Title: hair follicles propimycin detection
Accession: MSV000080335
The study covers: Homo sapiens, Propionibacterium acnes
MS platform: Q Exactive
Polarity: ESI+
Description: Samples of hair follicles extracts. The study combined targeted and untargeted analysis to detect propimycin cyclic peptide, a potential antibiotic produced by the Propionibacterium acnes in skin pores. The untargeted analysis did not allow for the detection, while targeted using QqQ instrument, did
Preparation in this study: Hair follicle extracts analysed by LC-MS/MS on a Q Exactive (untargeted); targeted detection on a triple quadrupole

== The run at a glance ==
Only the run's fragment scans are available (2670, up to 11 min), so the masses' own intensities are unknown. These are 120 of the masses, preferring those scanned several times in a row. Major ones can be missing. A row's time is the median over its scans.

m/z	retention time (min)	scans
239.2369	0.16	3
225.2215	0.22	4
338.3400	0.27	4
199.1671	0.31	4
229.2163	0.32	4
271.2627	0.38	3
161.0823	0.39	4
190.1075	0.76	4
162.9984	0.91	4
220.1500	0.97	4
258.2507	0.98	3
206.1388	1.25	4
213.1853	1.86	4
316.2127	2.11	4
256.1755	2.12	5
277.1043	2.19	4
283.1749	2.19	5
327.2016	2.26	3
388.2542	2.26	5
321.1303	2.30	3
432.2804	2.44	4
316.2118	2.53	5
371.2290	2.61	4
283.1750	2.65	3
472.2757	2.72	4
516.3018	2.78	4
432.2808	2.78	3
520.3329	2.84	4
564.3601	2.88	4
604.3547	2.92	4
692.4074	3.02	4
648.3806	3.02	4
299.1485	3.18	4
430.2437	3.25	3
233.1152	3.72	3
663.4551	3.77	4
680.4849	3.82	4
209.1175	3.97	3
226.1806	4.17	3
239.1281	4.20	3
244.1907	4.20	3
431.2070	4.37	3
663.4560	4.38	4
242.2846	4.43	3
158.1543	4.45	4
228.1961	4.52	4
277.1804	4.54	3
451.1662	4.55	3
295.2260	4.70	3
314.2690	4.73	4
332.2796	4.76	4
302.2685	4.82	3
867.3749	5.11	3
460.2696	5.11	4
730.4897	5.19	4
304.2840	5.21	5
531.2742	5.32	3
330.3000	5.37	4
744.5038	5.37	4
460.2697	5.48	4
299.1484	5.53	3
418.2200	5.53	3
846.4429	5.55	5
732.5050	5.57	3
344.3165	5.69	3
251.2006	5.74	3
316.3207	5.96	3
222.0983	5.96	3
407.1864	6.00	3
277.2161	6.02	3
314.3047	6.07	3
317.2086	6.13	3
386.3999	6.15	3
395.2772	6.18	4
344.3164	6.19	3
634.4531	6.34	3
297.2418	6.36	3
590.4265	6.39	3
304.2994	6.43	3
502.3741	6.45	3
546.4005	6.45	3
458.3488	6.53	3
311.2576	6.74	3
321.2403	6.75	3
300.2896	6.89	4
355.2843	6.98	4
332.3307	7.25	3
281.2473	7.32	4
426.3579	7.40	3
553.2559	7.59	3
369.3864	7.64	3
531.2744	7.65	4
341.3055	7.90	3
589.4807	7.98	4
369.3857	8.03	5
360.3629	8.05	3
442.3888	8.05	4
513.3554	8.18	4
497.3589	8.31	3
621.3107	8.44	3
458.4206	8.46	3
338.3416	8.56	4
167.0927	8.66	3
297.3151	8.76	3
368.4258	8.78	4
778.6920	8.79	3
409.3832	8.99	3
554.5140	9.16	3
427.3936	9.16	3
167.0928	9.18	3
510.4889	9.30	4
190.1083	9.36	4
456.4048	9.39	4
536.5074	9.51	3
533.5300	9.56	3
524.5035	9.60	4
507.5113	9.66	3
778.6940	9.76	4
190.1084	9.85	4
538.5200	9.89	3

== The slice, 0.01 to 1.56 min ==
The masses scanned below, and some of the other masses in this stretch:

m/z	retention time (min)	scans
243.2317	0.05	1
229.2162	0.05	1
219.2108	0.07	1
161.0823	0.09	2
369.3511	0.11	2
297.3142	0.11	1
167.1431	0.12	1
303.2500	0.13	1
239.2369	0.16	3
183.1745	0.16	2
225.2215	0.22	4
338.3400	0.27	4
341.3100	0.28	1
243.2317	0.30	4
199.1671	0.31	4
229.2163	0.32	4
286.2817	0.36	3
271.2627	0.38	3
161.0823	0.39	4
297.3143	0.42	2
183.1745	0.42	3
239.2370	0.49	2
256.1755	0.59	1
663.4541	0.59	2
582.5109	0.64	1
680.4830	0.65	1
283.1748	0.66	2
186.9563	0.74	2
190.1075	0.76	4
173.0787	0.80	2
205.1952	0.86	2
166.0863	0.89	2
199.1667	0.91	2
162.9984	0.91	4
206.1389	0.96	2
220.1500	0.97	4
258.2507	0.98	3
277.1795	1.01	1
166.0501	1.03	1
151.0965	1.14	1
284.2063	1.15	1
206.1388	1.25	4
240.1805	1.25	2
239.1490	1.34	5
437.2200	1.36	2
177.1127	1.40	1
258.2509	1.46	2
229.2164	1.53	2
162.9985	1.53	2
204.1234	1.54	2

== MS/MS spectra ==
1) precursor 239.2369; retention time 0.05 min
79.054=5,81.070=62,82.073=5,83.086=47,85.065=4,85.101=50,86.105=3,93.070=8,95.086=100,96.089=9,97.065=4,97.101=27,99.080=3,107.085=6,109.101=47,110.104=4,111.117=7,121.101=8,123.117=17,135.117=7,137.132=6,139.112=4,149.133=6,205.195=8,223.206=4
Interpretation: The ion is C16H31O+. Class: Fatty Acyls.
Peak formulas, by exact mass: 205.195 C15H25+; 137.132 C10H17+ (loss of C6H14O); 111.117 C8H15+ (loss of C8H16O); 109.101 C8H13+ (loss of C8H18O); 107.085 C8H11+; 97.101 C7H13+ (loss of C9H18O); 97.065 C6H9O+ (loss of C10H22); 95.086 C7H11+ (loss of C9H20O); 93.070 C7H9+; 85.101 C6H13+ (loss of C10H18O); 83.086 C6H11+ (loss of C10H20O); 81.070 C6H9+ (loss of C10H22O); 79.054 C6H7+

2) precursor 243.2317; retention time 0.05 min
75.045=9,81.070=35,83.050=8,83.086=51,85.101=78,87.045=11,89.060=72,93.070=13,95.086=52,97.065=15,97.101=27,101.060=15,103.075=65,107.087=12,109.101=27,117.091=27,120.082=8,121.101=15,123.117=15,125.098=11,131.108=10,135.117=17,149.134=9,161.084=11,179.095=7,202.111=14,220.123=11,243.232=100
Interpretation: Level 3: related to FA 14:0, with +CH2 (+14.0157 Da). So [M+H]+ of C15H30O2. Most simply one more CH2 (methylated form or homolog), position undetermined. The link is tentative.
Peak formulas, by exact mass: 243.232 C15H31O2+ (precursor); 117.091 C6H13O2+ (loss of C9H18); 109.101 C8H13+; 103.075 C5H11O2+ (loss of C10H20); 101.060 C5H9O2+ (loss of C10H22); 97.101 C7H13+ (loss of C8H18O2); 97.065 C6H9O+; 95.086 C7H11+; 93.070 C7H9+; 87.045 C4H7O2+ (loss of C11H24); 85.101 C6H13+ (loss of C9H18O2); 83.086 C6H11+ (loss of C9H20O2); 83.050 C5H7O+; 81.070 C6H9+; 75.045 C3H7O2+ (loss of C12H24)

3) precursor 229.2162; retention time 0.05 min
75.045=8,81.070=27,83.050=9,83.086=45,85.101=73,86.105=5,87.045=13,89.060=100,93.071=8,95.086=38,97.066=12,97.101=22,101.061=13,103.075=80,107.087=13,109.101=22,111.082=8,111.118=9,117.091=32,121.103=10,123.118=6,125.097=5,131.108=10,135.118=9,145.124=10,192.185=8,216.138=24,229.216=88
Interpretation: Likely formula C14H28O2 ([M+H]+, ion C14H29O2+). Class: Fatty Acyls.
Peak formulas, by exact mass: 229.216 C14H29O2+ (precursor); 125.097 C8H13O+; 117.091 C6H13O2+ (loss of C8H16); 109.101 C8H13+; 103.075 C5H11O2+ (loss of C9H18); 97.101 C7H13+ (loss of C7H16O2); 97.066 C6H9O+; 95.086 C7H11+; 93.071 C7H9+; 87.045 C4H7O2+ (loss of C10H22); 85.101 C6H13+ (loss of C8H16O2); 83.086 C6H11+ (loss of C8H18O2); 83.050 C5H7O+; 81.070 C6H9+; 75.045 C3H7O2+ (loss of C11H22)
Candidates for C14H28O2 [M+H]+, with the chance of each: Ethyl dodecanoate, CCCCCCCCCCCC(=O)OCC, p=0.08; Myristic acid, CCCCCCCCCCCCCC(=O)O, p=0.07; not listed, p=0.85

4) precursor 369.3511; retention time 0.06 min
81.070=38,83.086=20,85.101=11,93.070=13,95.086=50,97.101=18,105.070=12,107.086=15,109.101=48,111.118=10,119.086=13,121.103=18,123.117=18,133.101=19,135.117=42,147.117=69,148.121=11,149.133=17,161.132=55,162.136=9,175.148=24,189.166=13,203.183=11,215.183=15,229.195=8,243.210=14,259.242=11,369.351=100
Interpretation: The ion is C27H45+. Class: Steroids and steroid derivatives.
Peak formulas, by exact mass: 369.351 C27H45+ (precursor); 259.242 C19H31+ (loss of C8H14); 243.210 C18H27+ (loss of C9H18); 229.195 C17H25+ (loss of C10H20); 175.148 C13H19+ (loss of C14H26); 161.132 C12H17+; 149.133 C11H17+; 147.117 C11H15+; 133.101 C10H13+; 119.086 C9H11+; 109.101 C8H13+; 107.086 C8H11+; 105.070 C8H9+; 97.101 C7H13+; 95.086 C7H11+; 93.070 C7H9+; 85.101 C6H13+; 83.086 C6H11+; 81.070 C6H9+

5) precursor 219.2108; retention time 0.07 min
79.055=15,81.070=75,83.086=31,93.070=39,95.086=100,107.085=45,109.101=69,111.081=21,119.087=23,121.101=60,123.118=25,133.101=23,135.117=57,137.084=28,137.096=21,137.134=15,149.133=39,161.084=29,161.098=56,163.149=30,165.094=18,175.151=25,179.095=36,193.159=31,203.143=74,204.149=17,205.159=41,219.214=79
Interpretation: The ion is C16H27+.
Peak formulas, by exact mass: 163.149 C12H19+ (loss of C4H8); 149.133 C11H17+ (loss of C5H10); 133.101 C10H13+ (loss of C6H14); 109.101 C8H13+ (loss of C8H14); 107.085 C8H11+ (loss of C8H16); 95.086 C7H11+ (loss of C9H16); 93.070 C7H9+ (loss of C9H18); 83.086 C6H11+ (loss of C10H16); 81.070 C6H9+ (loss of C10H18); 79.055 C6H7+ (loss of C10H20)

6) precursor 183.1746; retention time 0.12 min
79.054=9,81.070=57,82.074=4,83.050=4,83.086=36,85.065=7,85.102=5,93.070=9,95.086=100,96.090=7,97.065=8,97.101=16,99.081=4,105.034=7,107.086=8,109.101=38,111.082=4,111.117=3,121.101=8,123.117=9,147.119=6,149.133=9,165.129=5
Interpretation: Likely formula C12H22O ([M+H]+, ion C12H23O+).
Peak formulas, by exact mass: 149.133 C11H17+; 109.101 C8H13+ (loss of C4H10O); 97.101 C7H13+ (loss of C5H10O); 97.065 C6H9O+ (loss of C6H14); 95.086 C7H11+ (loss of C5H12O); 93.070 C7H9+; 85.102 C6H13+ (loss of C6H10O); 85.065 C5H9O+ (loss of C7H14); 83.086 C6H11+ (loss of C6H12O); 81.070 C6H9+ (loss of C6H14O); 79.054 C6H7+
Candidates for C12H22O [M+H]+, with the chance of each: Cyclododecanone, O=C1CCCCCCCCCCC1, p=0.06; dodec-8-enal, CCCC=CCCCCCCC=O, p=0.04; not listed, p=0.90

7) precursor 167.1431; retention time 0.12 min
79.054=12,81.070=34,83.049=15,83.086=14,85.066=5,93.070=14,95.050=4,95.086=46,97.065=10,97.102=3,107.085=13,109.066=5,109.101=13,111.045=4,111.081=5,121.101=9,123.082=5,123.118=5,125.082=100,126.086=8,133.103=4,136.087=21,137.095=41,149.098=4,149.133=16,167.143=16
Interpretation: Likely formula C11H18O ([M+H]+, ion C11H19O+).
Peak formulas, by exact mass: 167.143 C11H19O+ (precursor); 149.133 C11H17+ (loss of H2O); 109.101 C8H13+ (loss of C3H6O); 107.085 C8H11+ (loss of C3H8O); 97.065 C6H9O+ (loss of C5H10); 95.086 C7H11+ (loss of C4H8O); 93.070 C7H9+ (loss of C4H10O); 85.066 C5H9O+ (loss of C6H10); 83.086 C6H11+ (loss of C5H8O); 83.049 C5H7O+ (loss of C6H12); 81.070 C6H9+ (loss of C5H10O); 79.054 C6H7+ (loss of C5H12O)

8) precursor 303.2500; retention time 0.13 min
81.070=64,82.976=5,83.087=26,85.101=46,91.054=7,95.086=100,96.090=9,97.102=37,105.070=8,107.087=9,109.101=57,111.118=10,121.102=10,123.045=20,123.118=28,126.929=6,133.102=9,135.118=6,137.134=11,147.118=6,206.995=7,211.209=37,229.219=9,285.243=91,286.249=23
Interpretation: Small ions: 97.102 C7H13+, 95.086 C7H11+, 91.054 C7H7+, 85.101 C6H13+, 81.070 C6H9+. No formula scored well. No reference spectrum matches.

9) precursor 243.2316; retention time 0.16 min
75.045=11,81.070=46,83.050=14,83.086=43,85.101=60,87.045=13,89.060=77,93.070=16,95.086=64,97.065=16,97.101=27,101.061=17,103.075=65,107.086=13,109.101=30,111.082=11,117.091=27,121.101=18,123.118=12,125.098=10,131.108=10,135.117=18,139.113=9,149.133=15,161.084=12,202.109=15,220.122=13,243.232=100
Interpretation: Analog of Methyl hexadecanoate (CCCCCCCCCCCCCCCC(=O)OC); mass difference -28.0313, -C2H4. So [M+H]+ of C15H30O2. Suggests C2H4 fewer (chain two carbons shorter). Treat the relationship as a lead only.
Peak formulas, by exact mass: 243.232 C15H31O2+ (precursor); 117.091 C6H13O2+ (loss of C9H18); 109.101 C8H13+; 107.086 C8H11+; 103.075 C5H11O2+ (loss of C10H20); 97.101 C7H13+ (loss of C8H18O2); 97.065 C6H9O+; 95.086 C7H11+; 93.070 C7H9+; 87.045 C4H7O2+ (loss of C11H24); 85.101 C6H13+ (loss of C9H18O2); 83.086 C6H11+ (loss of C9H20O2); 83.050 C5H7O+; 81.070 C6H9+; 75.045 C3H7O2+ (loss of C12H24)

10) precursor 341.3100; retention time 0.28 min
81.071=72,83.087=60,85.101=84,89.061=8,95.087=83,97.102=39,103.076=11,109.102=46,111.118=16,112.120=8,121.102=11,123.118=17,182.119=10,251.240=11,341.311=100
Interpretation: Small ions: 111.118 C8H15+, 95.087 C7H11+, 85.101 C6H13+, 81.071 C6H9+. No formula scored well. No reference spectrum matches.

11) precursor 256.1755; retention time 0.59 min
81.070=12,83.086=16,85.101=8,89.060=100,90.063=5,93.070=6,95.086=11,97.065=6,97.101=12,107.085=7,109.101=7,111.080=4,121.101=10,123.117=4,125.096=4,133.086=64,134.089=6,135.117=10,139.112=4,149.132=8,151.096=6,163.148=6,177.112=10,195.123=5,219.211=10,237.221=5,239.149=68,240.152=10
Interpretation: Tentatively pentaethylene glycol, OCCOCCOCCOCCOCCO (C10H22O6, [M+NH4]+).
Peak formulas, by exact mass: 239.149 C10H23O6+ (loss of NH3); 195.123 C8H19O5+ (loss of C2H7NO); 177.112 C8H17O4+; 151.096 C6H15O4+ (loss of C4H11NO2); 139.112 C9H15O+; 133.086 C6H13O3+; 125.096 C8H13O+; 111.080 C7H11O+; 109.101 C8H13+; 107.085 C8H11+; 97.101 C7H13+; 97.065 C6H9O+; 95.086 C7H11+; 93.070 C7H9+; 89.060 C4H9O2+; 85.101 C6H13+; 83.086 C6H11+; 81.070 C6H9+
Candidates for C10H22O6 [M+NH4]+, with the chance of each: pentaethylene glycol, OCCOCCOCCOCCOCCO, p=0.52; not listed, p=0.48

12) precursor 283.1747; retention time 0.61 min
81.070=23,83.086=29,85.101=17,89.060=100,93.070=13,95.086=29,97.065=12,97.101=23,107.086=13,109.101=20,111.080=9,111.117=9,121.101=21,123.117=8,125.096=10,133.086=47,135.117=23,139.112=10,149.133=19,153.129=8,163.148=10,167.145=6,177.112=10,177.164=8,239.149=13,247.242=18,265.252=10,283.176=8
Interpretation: Tentatively Hexaethylene glycol, OCCOCCOCCOCCOCCOCCO (C12H26O7, [M+H]+).
Peak formulas, by exact mass: 283.176 C12H27O7+ (precursor); 239.149 C10H23O6+ (loss of C2H4O); 177.112 C8H17O4+ (loss of C4H10O3); 149.133 C11H17+; 139.112 C9H15O+; 133.086 C6H13O3+ (loss of C6H14O4); 125.096 C8H13O+; 111.117 C8H15+; 111.080 C7H11O+; 109.101 C8H13+; 107.086 C8H11+; 97.101 C7H13+; 97.065 C6H9O+; 95.086 C7H11+; 93.070 C7H9+; 89.060 C4H9O2+ (loss of C8H18O5); 85.101 C6H13+ (loss of C6H14O7); 83.086 C6H11+; 81.070 C6H9+
Candidates for C12H26O7 [M+H]+, with the chance of each: Hexaethylene glycol, OCCOCCOCCOCCOCCOCCO, p=0.56; OCCOCCOCCOCCOCCC(O)CO, p=0.04; not listed, p=0.40

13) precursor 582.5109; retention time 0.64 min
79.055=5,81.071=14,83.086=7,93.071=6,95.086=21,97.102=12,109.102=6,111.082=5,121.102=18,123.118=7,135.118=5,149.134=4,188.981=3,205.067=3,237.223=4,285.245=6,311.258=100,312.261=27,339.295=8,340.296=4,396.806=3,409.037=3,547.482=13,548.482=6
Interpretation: Likely formula C35H64O5 ([M+NH4]+, ion C35H68NO5+).
Peak formulas, by exact mass: 311.258 C19H35O3+; 237.223 C16H29O+; 109.102 C8H13+; 97.102 C7H13+; 95.086 C7H11+; 93.071 C7H9+; 83.086 C6H11+; 81.071 C6H9+; 79.055 C6H7+

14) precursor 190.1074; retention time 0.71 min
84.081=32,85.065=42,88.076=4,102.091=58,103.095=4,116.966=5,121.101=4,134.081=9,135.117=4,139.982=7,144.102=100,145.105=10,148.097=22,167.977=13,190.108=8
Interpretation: The ion is C8H16NO4+.
Peak formulas, by exact mass: 190.108 C8H16NO4+ (precursor); 148.097 C6H14NO3+ (loss of C2H2O); 144.102 C7H14NO2+ (loss of CH2O2); 134.081 C5H12NO3+ (loss of C3H4O); 102.091 C5H12NO+ (loss of C3H4O3); 85.065 C5H9O+ (loss of C3H7NO3); 84.081 C5H10N+ (loss of C3H6O4)

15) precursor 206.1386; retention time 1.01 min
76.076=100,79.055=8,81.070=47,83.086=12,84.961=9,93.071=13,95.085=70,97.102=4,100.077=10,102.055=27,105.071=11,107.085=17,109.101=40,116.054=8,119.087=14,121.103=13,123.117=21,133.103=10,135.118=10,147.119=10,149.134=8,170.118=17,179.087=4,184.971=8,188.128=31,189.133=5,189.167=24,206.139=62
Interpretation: The ion is C9H20NO4+.
Peak formulas, by exact mass: 206.139 C9H20NO4+ (precursor); 188.128 C9H18NO3+ (loss of H2O); 170.118 C9H16NO2+ (loss of 2 H2O); 109.101 C8H13+; 107.085 C8H11+; 105.071 C8H9+; 102.055 C4H8NO2+ (loss of C5H12O2); 97.102 C7H13+ (loss of C2H7NO4); 95.085 C7H11+; 93.071 C7H9+; 83.086 C6H11+ (loss of C3H9NO4); 81.070 C6H9+; 79.055 C6H7+; 76.076 C3H10NO+ (loss of C6H10O3)

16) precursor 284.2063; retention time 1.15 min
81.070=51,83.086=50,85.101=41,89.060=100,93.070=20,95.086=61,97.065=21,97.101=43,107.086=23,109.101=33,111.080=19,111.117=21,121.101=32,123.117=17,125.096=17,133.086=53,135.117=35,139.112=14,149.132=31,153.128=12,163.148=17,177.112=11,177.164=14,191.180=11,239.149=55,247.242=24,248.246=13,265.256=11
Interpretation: Mass differences fit C2H7N to 239.149. Small ions: 153.128 C10H17O+, 111.117 C8H15+, 85.101 C6H13+, 83.086 C6H11+, 81.070 C6H9+. No formula scored well. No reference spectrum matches.

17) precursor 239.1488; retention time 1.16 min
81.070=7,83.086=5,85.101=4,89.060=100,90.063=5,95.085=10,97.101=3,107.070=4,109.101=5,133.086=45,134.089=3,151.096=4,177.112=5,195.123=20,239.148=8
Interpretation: The ion is C10H23O6+. Class: Organooxygen compounds.
Peak formulas, by exact mass: 239.148 C10H23O6+ (precursor); 195.123 C8H19O5+ (loss of C2H4O); 177.112 C8H17O4+ (loss of C2H6O2); 151.096 C6H15O4+ (loss of C4H8O2); 133.086 C6H13O3+ (loss of C4H10O3); 109.101 C8H13+; 107.070 C4H11O3+ (loss of C6H12O3); 95.085 C7H11+; 89.060 C4H9O2+ (loss of C6H14O4); 85.101 C6H13+ (loss of C4H10O6); 83.086 C6H11+; 81.070 C6H9+

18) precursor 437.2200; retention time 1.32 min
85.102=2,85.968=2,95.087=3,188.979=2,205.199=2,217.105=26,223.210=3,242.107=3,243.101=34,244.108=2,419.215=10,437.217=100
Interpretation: Small ions: 95.087 C7H11+, 85.102 C6H13+. No formula scored well. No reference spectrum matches.

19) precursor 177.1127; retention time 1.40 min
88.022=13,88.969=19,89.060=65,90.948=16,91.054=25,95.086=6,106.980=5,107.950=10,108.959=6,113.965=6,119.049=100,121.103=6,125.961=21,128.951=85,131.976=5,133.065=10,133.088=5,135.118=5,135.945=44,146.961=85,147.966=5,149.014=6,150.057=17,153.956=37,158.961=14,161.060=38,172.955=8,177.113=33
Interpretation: Ion formula probably C8H17O4+. Much of the strong signal is not assigned to this ion.

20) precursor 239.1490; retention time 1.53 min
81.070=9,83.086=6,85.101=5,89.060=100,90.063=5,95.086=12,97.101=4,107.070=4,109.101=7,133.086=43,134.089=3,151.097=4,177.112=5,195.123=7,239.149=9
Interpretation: Likely pentaethylene glycol, OCCOCCOCCOCCOCCO (C10H22O6, [M+H]+).
Peak formulas, by exact mass: 239.149 C10H23O6+ (precursor); 195.123 C8H19O5+ (loss of C2H4O); 177.112 C8H17O4+ (piece *CCOCCOCCOCCO); 133.086 C6H13O3+ (piece *CCOCCOCCO); 109.101 C8H13+; 95.086 C7H11+; 89.060 C4H9O2+ (piece *CCOCCO); 85.101 C6H13+ (loss of C4H10O6); 83.086 C6H11+; 81.070 C6H9+
Candidates for C10H22O6 [M+H]+, with the chance of each: pentaethylene glycol, OCCOCCOCCOCCOCCO, p=0.86; not listed, p=0.14

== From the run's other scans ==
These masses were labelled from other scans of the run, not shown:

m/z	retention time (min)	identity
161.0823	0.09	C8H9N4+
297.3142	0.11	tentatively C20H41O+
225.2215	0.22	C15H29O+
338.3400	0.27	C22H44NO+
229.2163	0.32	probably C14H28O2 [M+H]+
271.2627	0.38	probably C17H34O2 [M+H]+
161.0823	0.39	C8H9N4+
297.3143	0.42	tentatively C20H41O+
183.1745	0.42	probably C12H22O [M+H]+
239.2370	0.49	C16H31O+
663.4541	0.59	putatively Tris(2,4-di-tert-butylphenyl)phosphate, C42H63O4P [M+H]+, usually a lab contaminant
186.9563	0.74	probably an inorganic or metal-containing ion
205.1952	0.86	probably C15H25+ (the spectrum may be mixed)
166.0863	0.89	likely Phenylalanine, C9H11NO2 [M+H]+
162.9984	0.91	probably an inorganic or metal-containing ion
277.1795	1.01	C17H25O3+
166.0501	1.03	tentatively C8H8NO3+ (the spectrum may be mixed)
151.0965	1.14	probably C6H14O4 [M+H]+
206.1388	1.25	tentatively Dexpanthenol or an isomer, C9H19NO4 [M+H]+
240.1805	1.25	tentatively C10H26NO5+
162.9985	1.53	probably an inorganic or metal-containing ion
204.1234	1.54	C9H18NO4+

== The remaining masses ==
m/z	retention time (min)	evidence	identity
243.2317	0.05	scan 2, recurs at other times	probably C15H30O2 [M+H]+ (perhaps background, or a peak's tail)
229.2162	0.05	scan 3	probably C14H28O2 [M+H]+
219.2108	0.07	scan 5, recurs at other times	C16H27+ (perhaps background, or a peak's tail)
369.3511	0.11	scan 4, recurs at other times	C27H45+ (perhaps background, or a peak's tail)
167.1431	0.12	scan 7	probably C11H18O [M+H]+
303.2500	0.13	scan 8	not assigned
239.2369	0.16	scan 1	C16H31O+
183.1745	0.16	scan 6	probably C12H22O [M+H]+
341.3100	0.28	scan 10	not assigned
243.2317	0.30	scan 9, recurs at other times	probably C15H30O2 [M+H]+ (perhaps background, or a peak's tail)
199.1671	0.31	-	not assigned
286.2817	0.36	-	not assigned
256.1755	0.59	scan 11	tentatively pentaethylene glycol, C10H22O6 [M+NH4]+, usually a lab contaminant
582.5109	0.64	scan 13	probably C35H64O5 [M+NH4]+
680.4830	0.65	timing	probably [M+NH4]+ of the molecule that gives 663.4541 (putatively Tris(2,4-di-tert-butylphenyl)phosphate), usually a lab contaminant
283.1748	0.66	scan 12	tentatively Hexaethylene glycol, C12H26O7 [M+H]+, usually a lab contaminant
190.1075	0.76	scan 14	C8H16NO4+
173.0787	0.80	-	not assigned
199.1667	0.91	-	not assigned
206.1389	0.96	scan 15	C9H20NO4+
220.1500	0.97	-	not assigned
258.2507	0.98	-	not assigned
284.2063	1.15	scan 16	not assigned
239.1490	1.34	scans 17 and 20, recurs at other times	likely pentaethylene glycol, C10H22O6 [M+H]+, usually a lab contaminant (perhaps background, or a peak's tail)
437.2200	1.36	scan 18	not assigned
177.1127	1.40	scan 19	tentatively C8H17O4+ (the spectrum may be mixed)
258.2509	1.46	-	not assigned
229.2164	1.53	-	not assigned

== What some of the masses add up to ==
- At 0.59 min, 2 masses probably come from one molecule, putatively Tris(2,4-di-tert-butylphenyl)phosphate (C42H63O4P), usually a lab contaminant: 663.4541 [M+H]+ and 680.4830 [M+NH4]+.